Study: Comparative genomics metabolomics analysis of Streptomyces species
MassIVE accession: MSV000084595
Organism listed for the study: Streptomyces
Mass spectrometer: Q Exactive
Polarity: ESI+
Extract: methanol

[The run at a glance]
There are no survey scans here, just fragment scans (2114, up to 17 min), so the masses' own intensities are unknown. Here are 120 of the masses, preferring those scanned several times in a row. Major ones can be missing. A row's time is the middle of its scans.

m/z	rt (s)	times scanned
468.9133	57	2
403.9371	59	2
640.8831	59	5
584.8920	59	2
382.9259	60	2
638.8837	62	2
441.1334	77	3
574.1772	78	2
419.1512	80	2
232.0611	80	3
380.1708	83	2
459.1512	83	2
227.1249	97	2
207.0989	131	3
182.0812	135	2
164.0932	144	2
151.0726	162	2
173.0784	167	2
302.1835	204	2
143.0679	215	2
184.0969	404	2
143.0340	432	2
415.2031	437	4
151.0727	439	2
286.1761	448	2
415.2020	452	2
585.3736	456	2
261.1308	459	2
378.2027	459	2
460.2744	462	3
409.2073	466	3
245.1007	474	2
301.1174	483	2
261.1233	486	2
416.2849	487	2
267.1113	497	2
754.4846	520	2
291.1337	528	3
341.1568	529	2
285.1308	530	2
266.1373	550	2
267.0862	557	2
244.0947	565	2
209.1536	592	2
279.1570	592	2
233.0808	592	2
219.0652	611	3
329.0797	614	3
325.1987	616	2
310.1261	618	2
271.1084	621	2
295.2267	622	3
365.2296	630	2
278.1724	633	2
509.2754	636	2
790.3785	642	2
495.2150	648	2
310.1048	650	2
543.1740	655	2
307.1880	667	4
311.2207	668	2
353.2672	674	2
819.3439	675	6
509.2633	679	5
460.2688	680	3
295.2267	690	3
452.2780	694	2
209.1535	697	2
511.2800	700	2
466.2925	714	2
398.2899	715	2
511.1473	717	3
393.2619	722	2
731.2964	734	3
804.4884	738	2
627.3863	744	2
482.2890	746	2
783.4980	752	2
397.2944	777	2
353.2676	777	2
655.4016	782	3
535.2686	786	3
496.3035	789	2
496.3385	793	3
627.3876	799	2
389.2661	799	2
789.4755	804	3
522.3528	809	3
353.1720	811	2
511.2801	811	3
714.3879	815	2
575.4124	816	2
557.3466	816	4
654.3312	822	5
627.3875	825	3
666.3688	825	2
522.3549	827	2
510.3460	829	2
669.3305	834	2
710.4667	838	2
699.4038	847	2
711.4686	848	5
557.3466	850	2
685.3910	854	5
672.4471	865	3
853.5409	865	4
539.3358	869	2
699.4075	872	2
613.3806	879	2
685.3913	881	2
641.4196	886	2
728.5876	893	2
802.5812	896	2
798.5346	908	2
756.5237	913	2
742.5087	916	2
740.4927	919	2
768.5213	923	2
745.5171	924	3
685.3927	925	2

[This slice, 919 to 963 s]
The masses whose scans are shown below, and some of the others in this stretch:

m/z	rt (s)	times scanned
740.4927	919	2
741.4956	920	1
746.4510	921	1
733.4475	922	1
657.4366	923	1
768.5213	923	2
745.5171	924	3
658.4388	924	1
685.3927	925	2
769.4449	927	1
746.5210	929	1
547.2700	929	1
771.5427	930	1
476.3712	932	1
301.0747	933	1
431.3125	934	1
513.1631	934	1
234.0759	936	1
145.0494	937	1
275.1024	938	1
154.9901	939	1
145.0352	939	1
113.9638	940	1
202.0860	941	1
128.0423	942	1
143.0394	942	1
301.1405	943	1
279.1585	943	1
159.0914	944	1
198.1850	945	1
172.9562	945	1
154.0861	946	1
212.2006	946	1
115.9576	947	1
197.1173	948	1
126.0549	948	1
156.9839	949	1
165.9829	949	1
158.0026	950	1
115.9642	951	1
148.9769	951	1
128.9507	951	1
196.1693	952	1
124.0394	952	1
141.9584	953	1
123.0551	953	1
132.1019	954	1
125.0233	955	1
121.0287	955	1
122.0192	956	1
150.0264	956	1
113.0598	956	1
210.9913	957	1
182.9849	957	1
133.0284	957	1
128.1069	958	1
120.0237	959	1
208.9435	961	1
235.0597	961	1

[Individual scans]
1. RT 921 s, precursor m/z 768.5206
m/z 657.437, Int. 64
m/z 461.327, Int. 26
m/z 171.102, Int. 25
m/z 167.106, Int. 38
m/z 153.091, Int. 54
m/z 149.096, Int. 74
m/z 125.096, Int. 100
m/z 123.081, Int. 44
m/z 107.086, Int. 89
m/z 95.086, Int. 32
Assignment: Small ions: 171.102 C9H15O3+, 149.096 C10H13O+, 125.096 C8H13O+, 123.081 C8H11O+, 107.086 C8H11+, 95.086 C7H11+. No confident formula. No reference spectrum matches.

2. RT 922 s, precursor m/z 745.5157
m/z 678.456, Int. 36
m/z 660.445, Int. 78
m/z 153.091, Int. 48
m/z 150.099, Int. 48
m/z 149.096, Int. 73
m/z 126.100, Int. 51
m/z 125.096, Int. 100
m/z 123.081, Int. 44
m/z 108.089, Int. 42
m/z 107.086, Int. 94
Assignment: Small ions: 149.096 C10H13O+, 125.096 C8H13O+, 123.081 C8H11O+, 107.086 C8H11+. No confident formula. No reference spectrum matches.

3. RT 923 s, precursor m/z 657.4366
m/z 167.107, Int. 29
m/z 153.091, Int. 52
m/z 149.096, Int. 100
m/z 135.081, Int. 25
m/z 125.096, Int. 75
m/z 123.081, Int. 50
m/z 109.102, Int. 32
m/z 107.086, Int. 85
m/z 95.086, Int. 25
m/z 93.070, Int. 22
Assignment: Ion formula probably C39H61O8+. (p = 0.79).
Peak formulas, by exact mass:
- m/z 167.107 C10H15O2+
- m/z 153.091 C9H13O2+
- m/z 149.096 C10H13O+
- m/z 135.081 C9H11O+
- m/z 125.096 C8H13O+
- m/z 123.081 C8H11O+
- m/z 109.102 C8H13+
- m/z 107.086 C8H11+
- m/z 95.086 C7H11+
- m/z 93.070 C7H9+

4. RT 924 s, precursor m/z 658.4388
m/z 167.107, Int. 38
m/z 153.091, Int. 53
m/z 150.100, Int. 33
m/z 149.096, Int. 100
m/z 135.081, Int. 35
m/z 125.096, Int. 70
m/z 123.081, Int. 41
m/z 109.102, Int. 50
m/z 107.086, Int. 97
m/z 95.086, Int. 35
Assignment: Ion C39H61O8+, likely [M+H]+ of C39H60O8; structure open. What was isolated is the M+1 isotope of that ion. (p = 0.71)

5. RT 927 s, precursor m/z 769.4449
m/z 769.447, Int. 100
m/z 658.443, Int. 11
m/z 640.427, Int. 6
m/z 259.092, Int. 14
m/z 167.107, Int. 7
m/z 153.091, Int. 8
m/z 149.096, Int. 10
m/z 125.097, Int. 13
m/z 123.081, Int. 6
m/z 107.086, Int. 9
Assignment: Small ions: 125.097 C8H13O+, 123.081 C8H11O+, 107.086 C8H11+. No confident formula. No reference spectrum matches.

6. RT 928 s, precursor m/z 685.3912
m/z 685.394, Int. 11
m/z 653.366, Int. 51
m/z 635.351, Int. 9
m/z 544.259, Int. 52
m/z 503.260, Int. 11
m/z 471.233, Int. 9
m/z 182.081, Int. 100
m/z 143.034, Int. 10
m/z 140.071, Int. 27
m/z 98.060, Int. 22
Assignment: Neutral losses: CH4O to 653.366. Small ions: 140.071 C7H10NO2+, 98.060 C5H8NO+. No confident formula. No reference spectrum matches.

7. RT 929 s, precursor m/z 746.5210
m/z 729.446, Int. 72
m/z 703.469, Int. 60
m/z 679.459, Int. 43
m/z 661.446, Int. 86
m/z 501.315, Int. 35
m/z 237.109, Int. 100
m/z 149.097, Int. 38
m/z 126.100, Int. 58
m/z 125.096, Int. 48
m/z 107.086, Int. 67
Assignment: Small ions: 149.097 C10H13O+, 125.096 C8H13O+, 107.086 C8H11+. No confident formula. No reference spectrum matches.

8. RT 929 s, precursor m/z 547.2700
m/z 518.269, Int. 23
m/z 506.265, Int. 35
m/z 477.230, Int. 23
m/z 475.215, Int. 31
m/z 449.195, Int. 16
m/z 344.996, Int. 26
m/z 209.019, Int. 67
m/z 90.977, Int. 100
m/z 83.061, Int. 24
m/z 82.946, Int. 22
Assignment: No confident formula. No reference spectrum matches.

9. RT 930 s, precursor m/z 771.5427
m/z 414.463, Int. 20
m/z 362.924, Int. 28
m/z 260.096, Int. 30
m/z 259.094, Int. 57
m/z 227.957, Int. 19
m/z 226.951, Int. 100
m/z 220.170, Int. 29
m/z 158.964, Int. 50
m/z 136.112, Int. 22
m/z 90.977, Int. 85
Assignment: Ion formula probably C42H76NO11+. What was isolated is the M+1 isotope of that ion.

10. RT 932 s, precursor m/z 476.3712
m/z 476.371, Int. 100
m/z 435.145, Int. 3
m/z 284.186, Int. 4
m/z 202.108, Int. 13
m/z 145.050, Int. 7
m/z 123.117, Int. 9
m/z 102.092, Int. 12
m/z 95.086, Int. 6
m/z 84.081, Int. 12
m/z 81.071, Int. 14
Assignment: Small ions: 145.050 C6H9O4+, 123.117 C9H15+, 102.092 C5H12NO+, 95.086 C7H11+, 84.081 C5H10N+, 81.071 C6H9+. Possible markers: 84.081 (lysine or pipecolate immonium). No confident formula. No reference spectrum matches.

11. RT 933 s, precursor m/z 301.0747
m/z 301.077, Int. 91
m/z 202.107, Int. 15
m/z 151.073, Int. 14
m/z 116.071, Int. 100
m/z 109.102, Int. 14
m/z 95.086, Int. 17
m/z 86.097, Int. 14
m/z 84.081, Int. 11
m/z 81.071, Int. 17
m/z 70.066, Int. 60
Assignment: Small ions: 109.102 C8H13+, 95.086 C7H11+, 86.097 C5H12N+, 84.081 C5H10N+, 81.071 C6H9+, 70.066 C4H8N+. Possible markers: 70.066 (proline immonium). No confident formula. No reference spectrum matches.

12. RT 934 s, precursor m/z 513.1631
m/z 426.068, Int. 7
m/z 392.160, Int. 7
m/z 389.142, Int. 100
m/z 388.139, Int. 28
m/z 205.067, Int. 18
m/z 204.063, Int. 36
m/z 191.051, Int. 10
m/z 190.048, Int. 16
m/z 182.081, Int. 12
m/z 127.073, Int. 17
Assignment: Ion formula probably C27H26N2NaO7+. This ion alone may not settle the call.

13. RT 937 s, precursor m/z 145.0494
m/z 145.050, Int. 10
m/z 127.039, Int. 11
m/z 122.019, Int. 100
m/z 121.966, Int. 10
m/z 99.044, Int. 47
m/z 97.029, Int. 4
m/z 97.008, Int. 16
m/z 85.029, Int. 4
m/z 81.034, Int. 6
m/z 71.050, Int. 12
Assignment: Ion formula C6H9O4+; adduct and structure open. Some main peaks are unassigned, so the spectrum may be mixed.

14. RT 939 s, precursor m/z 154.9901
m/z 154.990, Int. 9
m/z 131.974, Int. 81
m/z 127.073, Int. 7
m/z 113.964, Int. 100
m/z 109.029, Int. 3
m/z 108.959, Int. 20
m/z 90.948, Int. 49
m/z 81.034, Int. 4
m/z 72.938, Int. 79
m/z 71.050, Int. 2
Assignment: Reads as inorganic or metal-containing ion. (p = 0.80)

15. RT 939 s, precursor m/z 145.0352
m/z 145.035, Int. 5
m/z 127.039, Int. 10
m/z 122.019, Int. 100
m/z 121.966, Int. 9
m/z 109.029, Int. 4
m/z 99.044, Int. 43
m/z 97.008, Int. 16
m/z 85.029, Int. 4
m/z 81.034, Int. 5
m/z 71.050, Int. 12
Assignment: No confident formula. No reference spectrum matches.

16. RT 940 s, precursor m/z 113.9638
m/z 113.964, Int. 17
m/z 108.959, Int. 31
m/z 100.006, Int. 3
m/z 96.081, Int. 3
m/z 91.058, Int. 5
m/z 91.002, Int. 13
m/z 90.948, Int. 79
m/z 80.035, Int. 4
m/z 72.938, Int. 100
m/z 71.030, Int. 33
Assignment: Likely iron adduct ion: FeC2H4NO+. (p = 0.97)

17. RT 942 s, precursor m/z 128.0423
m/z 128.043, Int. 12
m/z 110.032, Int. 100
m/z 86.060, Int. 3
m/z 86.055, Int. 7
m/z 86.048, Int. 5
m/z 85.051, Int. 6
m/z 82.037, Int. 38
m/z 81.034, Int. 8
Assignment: Ion formula C6H7O3+; adduct and structure open. What was isolated is the M+1 isotope of that ion.

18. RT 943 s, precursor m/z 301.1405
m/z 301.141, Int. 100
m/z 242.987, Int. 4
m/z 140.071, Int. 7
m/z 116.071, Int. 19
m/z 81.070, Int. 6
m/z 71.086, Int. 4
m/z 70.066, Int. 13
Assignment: Ion formula probably C13H21N2O6+. This scan alone may not settle the call. (p = 0.64).
Peak formulas, by exact mass:
- m/z 301.141 C13H21N2O6+ precursor
- m/z 140.071 C7H10NO2+
- m/z 116.071 C5H10NO2+
- m/z 81.070 C6H9+
- m/z 71.086 C5H11+
- m/z 70.066 C4H8N+

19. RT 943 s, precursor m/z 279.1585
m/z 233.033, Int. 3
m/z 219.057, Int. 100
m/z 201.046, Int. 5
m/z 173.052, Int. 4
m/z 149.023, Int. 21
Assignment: Ion C16H23O4+, likely [M+H]+ of C16H22O4; structure open.

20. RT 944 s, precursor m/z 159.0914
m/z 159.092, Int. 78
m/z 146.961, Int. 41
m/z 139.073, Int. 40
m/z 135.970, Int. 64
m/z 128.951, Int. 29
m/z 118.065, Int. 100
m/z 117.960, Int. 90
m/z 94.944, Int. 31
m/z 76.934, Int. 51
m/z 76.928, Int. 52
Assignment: Ion formula probably C10H11N2+. Some main peaks are unassigned, so the spectrum may be mixed.

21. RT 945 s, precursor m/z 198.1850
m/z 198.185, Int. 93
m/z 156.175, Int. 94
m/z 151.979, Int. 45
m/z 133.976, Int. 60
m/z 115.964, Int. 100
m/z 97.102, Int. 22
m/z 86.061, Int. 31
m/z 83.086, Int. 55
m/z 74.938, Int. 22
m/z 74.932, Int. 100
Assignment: Ion formula C12H24NO+; adduct and structure open. This scan alone may not settle the call. Some main peaks are unassigned, so the spectrum may be mixed.

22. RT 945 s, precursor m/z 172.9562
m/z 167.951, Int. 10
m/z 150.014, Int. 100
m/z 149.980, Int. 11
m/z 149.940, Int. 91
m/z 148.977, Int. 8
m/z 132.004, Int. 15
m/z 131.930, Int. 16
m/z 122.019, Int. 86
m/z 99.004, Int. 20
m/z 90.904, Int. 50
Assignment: Reads as inorganic or metal-containing ion. This scan alone may not settle the call. (p = 0.78)

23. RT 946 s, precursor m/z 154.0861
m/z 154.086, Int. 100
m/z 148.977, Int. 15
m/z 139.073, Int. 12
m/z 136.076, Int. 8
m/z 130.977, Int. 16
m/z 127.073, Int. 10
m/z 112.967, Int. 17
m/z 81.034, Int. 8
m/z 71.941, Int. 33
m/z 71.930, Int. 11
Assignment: Ion formula probably C8H12NO2+.

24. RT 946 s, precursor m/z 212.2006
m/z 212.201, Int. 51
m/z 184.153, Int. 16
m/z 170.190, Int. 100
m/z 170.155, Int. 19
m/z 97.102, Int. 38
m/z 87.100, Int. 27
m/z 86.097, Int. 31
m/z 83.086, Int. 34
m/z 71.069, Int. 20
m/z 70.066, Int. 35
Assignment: Ion C13H26NO+, likely [M+H]+ of C13H25NO; structure open. (p = 0.80).
Structure candidates for C13H25NO [M+H]+, most likely first:
- N-undec-10-enylacetamide, C=CCCCCCCCCCNC(C)=O 0.15
- none of these 0.85
Peak formulas, by exact mass:
- m/z 212.201 C13H26NO+ precursor
- m/z 170.190 C11H24N+ (C2H2O lost)
- m/z 170.155 C10H20NO+ (C3H6 lost)
- m/z 97.102 C7H13+
- m/z 86.097 C5H12N+
- m/z 83.086 C6H11+
- m/z 70.066 C4H8N+

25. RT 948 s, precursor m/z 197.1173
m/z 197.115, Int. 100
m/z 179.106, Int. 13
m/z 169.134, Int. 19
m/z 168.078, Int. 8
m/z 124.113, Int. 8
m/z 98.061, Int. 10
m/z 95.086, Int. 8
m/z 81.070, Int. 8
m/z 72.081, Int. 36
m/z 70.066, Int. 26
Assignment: Small ions: 124.113 C8H14N+, 95.086 C7H11+, 81.070 C6H9+, 72.081 C4H10N+. No confident formula. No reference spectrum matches.

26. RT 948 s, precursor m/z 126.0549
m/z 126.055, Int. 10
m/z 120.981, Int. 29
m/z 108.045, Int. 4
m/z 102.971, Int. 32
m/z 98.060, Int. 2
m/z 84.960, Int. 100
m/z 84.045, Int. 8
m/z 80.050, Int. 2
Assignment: Ion formula C6H8NO2+; adduct and structure open. Some main peaks are unassigned, so the spectrum may be mixed.

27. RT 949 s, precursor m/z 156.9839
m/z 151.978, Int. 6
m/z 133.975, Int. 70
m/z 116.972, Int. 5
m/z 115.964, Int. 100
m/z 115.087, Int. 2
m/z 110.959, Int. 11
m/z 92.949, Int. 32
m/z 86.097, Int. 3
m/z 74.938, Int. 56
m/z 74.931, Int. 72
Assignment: Reads as inorganic or metal-containing ion. (p = 0.80)

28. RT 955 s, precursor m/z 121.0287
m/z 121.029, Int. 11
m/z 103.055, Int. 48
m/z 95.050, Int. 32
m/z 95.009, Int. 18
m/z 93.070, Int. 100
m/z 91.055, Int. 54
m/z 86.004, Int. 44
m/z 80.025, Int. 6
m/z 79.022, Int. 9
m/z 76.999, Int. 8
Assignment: Ion formula probably C7H5O2+. This spectrum alone may not be enough to confirm it. Some main peaks are unassigned, so the spectrum may be mixed.

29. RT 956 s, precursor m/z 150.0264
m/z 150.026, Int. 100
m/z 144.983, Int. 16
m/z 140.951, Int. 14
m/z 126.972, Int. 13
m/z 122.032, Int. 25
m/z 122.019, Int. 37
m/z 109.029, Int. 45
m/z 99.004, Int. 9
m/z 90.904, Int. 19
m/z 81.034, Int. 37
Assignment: Neutral losses: CO to 122.032. No confident formula. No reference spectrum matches.

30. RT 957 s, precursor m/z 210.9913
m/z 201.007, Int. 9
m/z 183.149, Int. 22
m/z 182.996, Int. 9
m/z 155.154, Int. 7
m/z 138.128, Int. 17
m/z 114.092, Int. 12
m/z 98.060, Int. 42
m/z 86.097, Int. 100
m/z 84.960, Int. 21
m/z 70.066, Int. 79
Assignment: No confident formula. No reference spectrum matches.

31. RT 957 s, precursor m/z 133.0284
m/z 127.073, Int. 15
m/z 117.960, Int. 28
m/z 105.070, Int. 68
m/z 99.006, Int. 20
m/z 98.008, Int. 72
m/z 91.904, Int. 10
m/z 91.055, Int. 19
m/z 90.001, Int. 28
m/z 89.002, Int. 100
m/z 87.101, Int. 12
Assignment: Ion formula C8H5O2+; adduct and structure open. This ion alone may not settle the call. Some main peaks are unassigned, so the spectrum may be mixed.

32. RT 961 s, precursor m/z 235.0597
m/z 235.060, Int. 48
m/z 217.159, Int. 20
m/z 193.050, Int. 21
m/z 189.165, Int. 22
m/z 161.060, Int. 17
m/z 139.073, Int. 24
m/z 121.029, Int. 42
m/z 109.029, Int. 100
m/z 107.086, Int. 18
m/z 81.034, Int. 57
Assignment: Ion C12H11O5+, likely [M+H]+ of C12H10O5; structure open. (p = 0.85).
Peak formulas, by exact mass:
- m/z 235.060 C12H11O5+ precursor
- m/z 193.050 C10H9O4+ (C2H2O lost)
- m/z 161.060 C10H9O2+ (C2H2O3 lost)
- m/z 121.029 C7H5O2+
- m/z 109.029 C6H5O2+
- m/z 81.034 C5H5O+

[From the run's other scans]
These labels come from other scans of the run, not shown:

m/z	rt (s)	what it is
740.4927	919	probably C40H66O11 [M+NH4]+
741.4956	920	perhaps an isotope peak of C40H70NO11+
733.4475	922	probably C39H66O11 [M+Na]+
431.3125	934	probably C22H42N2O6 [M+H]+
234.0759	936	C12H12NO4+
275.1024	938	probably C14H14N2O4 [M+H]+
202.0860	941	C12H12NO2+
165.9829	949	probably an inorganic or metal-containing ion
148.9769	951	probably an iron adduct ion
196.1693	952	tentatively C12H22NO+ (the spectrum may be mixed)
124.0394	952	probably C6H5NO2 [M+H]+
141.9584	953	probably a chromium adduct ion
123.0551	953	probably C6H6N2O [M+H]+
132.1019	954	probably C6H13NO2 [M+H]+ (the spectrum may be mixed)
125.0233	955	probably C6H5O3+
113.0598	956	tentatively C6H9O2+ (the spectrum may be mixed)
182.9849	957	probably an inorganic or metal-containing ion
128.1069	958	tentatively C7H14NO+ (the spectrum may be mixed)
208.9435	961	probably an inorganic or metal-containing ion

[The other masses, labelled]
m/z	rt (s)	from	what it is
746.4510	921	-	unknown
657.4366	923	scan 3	tentatively C39H61O8+
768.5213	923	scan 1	unknown
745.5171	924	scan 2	unknown
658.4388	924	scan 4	perhaps an isotope peak of C39H61O8+
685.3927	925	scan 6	unknown
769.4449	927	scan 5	unknown
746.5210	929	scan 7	unknown
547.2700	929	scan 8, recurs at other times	unknown (perhaps background, or a peak's tail)
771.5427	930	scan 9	perhaps an isotope peak of C42H76NO11+
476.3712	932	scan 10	unknown
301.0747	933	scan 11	unknown
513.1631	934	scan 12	tentatively C27H26N2NaO7+
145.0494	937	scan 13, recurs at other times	probably C6H9O4+ (the spectrum may be mixed) (perhaps background, or a peak's tail)
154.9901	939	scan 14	probably an inorganic or metal-containing ion
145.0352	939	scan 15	unknown
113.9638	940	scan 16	probably an iron adduct ion
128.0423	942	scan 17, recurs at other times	perhaps an isotope peak of C6H7O3+ (perhaps background, or a peak's tail)
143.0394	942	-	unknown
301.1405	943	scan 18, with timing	tentatively C13H21N2O6+, though it may just be [M+Na]+ of the molecule that gives 279.1585 (C16H22O4)
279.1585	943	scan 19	probably C16H22O4 [M+H]+
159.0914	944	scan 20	tentatively C10H11N2+ (the spectrum may be mixed)
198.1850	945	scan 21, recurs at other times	probably C12H24NO+ (the spectrum may be mixed) (perhaps background, or a peak's tail)
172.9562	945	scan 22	probably an inorganic or metal-containing ion
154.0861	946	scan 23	tentatively C8H12NO2+
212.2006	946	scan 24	probably C13H25NO [M+H]+
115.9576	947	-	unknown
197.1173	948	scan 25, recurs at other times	unknown (perhaps background, or a peak's tail)
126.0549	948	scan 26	probably C6H8NO2+ (the spectrum may be mixed)
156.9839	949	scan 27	probably an inorganic or metal-containing ion
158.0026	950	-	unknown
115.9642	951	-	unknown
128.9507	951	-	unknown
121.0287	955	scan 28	tentatively C7H5O2+ (the spectrum may be mixed)
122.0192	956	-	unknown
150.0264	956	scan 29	unknown
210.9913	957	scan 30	unknown
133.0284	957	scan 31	probably C8H5O2+ (the spectrum may be mixed)
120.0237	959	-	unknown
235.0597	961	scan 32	probably C12H10O5 [M+H]+